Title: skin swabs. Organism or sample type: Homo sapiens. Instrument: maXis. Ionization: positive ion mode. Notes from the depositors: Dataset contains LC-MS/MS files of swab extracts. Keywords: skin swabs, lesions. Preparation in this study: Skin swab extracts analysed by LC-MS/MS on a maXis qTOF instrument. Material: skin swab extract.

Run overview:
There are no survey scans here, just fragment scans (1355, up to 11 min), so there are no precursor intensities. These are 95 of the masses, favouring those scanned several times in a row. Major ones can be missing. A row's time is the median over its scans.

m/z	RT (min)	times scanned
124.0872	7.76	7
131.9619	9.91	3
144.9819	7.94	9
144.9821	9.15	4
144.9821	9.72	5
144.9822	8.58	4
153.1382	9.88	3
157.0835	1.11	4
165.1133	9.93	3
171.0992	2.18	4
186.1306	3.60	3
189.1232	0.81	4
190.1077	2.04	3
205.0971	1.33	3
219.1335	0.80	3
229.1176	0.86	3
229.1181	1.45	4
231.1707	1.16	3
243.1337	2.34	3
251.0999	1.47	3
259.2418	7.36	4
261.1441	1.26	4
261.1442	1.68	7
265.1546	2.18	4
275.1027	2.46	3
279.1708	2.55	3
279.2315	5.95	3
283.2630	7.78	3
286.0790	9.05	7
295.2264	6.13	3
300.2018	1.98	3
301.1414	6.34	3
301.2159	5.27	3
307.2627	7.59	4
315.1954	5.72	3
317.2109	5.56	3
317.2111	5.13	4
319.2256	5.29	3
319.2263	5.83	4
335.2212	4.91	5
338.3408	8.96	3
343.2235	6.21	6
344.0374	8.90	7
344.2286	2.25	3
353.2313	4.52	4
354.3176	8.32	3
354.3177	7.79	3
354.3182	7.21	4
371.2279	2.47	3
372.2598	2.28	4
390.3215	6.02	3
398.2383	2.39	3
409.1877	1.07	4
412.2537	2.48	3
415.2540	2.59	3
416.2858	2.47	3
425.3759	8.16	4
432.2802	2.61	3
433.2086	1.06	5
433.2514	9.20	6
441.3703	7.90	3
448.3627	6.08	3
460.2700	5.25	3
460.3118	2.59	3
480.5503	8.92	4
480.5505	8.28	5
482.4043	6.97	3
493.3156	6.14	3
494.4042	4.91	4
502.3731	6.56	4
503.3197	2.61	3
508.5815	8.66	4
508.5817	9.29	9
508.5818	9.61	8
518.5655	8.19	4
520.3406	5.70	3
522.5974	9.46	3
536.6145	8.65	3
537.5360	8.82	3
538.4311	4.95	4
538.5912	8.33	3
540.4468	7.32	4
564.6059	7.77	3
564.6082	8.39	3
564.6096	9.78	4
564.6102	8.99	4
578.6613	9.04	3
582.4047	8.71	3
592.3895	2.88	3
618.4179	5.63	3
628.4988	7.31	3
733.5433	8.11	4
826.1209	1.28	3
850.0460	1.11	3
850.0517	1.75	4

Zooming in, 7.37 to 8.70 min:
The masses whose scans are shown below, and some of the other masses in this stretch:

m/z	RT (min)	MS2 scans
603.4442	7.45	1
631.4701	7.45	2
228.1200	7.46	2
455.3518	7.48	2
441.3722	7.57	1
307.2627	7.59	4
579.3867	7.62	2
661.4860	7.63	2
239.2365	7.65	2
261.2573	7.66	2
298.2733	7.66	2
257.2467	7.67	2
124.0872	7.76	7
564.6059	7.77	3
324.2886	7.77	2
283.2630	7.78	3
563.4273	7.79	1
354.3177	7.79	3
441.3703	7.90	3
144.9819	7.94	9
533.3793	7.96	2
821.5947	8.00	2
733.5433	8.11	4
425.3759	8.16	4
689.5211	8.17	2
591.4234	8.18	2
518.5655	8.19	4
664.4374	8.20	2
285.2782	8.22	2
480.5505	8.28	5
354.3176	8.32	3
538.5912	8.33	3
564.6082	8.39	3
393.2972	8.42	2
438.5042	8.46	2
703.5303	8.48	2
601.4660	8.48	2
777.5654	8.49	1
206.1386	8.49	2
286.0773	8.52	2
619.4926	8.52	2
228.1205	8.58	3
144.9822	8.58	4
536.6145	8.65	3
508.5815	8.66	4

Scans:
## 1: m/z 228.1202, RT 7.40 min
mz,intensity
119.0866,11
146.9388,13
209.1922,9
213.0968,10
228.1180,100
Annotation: The ion is C9H19NNaO4+. Another ion of the same compound would help confirm this.

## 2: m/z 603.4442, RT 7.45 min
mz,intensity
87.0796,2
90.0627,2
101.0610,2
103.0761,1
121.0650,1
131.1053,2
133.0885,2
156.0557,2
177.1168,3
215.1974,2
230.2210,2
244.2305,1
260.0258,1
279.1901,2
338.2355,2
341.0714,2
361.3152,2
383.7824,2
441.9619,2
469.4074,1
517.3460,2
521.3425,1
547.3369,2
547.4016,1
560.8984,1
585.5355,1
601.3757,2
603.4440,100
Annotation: Ion formula probably C31H64NaO9+. Another ion of the same compound would help confirm this.

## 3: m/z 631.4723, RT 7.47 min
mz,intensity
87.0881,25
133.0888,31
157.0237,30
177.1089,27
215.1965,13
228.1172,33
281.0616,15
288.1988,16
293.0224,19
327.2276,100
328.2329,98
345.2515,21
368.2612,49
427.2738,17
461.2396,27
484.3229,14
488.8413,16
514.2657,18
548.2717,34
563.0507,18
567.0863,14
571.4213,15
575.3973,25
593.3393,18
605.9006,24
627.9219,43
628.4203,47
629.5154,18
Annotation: Ion formula probably C40H64NaO4+. A better scan would help confirm this. Some main peaks are unassigned, so the spectrum may be mixed.

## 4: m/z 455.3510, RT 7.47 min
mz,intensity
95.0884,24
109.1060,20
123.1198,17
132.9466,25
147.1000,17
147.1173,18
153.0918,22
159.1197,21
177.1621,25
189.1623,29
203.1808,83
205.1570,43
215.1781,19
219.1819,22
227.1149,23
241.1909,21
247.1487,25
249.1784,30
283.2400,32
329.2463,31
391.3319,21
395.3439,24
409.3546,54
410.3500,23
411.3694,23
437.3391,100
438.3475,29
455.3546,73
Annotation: Fragments: 437.3391 C30H45O2+, 329.2463 C22H33O2+, 283.2400 C21H31+, 205.1570 C14H21O+, 203.1808 C15H23+, 189.1623 C14H21+. The ion is C30H47O3+.

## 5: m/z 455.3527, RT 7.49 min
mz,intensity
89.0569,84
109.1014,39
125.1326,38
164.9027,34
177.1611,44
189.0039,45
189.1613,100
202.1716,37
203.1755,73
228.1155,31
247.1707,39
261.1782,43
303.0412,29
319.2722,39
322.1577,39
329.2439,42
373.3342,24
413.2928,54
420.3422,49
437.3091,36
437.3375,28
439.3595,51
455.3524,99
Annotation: Ion formula probably C30H47O3+.

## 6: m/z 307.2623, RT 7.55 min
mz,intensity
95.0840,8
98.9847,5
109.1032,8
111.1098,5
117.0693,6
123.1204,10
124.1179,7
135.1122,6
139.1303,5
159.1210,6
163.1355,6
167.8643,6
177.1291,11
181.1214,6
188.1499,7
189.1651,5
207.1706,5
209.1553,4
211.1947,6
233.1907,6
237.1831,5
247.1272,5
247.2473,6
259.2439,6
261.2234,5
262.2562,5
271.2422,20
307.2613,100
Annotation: Mass differences fit 2 H2O to 271.2422. The ion is C20H35O2+.

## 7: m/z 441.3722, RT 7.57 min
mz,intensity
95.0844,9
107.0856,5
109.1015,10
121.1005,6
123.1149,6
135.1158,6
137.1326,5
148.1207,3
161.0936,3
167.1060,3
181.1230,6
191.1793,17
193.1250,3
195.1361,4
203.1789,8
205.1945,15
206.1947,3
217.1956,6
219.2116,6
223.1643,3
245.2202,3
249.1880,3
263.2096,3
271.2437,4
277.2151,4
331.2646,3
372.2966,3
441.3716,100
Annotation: The ion is C30H49O2+.

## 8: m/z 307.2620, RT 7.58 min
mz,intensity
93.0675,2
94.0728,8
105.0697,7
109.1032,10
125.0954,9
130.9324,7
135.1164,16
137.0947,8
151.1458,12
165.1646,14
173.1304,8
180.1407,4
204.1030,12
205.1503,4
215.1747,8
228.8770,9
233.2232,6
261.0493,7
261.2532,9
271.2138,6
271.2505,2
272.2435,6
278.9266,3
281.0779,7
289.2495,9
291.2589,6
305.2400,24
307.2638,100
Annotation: Mass differences fit H2O to 289.2495. Ion formula probably C20H35O2+.

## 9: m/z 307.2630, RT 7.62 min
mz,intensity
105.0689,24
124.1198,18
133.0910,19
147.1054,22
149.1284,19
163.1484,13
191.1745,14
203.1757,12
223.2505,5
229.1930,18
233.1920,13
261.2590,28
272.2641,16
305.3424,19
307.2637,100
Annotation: Mass differences fit CH2O2 to 261.2590. Ion formula probably C20H35O2+.

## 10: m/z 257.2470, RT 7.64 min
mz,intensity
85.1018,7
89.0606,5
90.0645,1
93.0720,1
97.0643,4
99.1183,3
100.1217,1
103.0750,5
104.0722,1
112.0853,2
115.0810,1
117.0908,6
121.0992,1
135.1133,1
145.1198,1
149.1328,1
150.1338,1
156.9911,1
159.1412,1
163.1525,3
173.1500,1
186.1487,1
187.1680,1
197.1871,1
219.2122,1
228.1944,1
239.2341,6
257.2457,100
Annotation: The ion is C16H33O2+. Class: Fatty Acyls.
Candidates for C16H32O2 [M+H]+, with the chance of each:
Methyl pentadecanoate, CCCCCCCCCCCCCCC(=O)OC, p=25%
Palmitic acid, CCCCCCCCCCCCCCCC(=O)O, p=4%
9,13-dimethyltetradecanoic acid, CC(C)CCCC(C)CCCCCCCC(=O)O, p=4%
Ethyl myristate, CCCCCCCCCCCCCC(=O)OCC, p=4%
other, p=63%

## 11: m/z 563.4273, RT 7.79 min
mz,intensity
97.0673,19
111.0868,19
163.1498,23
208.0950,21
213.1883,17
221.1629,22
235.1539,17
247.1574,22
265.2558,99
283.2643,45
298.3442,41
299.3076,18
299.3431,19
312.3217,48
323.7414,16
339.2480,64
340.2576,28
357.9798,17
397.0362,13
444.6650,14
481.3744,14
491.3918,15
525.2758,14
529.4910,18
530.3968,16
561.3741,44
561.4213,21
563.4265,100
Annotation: By mass alone: 163.1498 C12H19+. No confident formula. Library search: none.

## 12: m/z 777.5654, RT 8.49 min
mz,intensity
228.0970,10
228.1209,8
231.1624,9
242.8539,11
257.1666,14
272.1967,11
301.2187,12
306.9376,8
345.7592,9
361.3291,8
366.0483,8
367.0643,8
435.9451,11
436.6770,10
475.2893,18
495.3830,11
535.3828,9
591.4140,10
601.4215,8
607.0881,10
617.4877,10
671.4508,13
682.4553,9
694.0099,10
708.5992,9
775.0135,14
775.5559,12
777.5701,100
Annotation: Ion formula probably C40H82NaO12+. Another ion of the same compound would help confirm this.

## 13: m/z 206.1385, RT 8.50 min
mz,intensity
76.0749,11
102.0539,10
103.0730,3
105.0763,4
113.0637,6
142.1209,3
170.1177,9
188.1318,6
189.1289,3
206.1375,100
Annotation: Mass differences fit 2 H2O to 170.1177, CH2O2 + H2O to 142.1209. Likely Dexpanthenol, CC(C)(CO)C(O)C(=O)NCCCO (C9H19NO4, [M+H]+). Class: Fatty Acyls.
Candidates for C9H19NO4 [M+H]+, with the chance of each:
Dexpanthenol, CC(C)(CO)C(O)C(=O)NCCCO, p=81%
other, p=19%

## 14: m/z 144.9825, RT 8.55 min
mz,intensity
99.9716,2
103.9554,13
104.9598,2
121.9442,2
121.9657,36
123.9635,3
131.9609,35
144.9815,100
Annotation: Ion formula probably C5H2N2NaS+. A better scan would help confirm this.

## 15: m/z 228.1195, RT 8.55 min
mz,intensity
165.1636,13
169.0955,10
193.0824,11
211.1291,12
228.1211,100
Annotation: Mass differences fit H2O + NH3 to 193.0824. The ion is C9H19NNaO4+. Another ion of the same compound would help confirm this.

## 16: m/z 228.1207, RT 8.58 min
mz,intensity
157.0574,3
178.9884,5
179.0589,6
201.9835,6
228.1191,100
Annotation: The ion is C9H19NNaO4+. Another ion of the same compound would help confirm this.

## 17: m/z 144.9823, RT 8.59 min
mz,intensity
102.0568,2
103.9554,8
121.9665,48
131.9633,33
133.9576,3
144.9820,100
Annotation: Reads as inorganic or metal-containing ion.

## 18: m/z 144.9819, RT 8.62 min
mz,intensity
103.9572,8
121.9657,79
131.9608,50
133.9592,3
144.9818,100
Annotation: Reads as inorganic or metal-containing ion.

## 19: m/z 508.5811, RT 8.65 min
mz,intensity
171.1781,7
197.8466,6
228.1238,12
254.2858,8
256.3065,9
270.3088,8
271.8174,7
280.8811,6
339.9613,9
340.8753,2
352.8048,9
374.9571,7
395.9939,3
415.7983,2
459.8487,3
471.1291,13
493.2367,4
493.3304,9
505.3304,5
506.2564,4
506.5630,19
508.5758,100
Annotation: Ion formula probably C35H74N+.

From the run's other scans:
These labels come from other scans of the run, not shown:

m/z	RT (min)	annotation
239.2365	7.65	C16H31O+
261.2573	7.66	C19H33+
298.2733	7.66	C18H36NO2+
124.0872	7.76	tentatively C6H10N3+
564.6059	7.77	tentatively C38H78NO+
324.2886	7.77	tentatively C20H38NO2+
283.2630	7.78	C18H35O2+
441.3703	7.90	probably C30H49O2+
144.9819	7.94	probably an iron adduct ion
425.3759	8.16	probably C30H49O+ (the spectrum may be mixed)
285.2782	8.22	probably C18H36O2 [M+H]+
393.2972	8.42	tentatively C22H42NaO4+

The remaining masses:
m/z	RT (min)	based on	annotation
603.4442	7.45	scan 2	tentatively C31H64NaO9+
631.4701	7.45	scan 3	tentatively C40H64NaO4+ (the spectrum may be mixed)
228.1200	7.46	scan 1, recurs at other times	probably C9H19NNaO4+ (perhaps background, or a peak's tail)
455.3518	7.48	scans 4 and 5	C30H47O3+
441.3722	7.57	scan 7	C30H49O2+
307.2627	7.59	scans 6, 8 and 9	probably C20H35O2+
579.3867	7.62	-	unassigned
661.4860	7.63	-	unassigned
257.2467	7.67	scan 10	C16H33O2+
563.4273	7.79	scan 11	unassigned
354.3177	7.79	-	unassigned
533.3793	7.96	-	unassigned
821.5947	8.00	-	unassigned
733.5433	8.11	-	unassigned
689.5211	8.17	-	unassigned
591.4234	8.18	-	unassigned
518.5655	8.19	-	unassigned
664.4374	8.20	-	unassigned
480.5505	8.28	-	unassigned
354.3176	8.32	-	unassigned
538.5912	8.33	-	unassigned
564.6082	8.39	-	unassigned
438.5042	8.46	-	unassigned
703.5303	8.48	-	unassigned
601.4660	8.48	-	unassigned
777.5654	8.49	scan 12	tentatively C40H82NaO12+
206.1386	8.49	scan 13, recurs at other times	likely Dexpanthenol, C9H19NO4 [M+H]+ (perhaps background, or a peak's tail)
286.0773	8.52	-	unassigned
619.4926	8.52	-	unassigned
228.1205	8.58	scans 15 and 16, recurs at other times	probably C9H19NNaO4+ (perhaps background, or a peak's tail)
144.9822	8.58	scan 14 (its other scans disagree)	tentatively C5H2N2NaS+
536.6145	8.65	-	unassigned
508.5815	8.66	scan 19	tentatively C35H74N+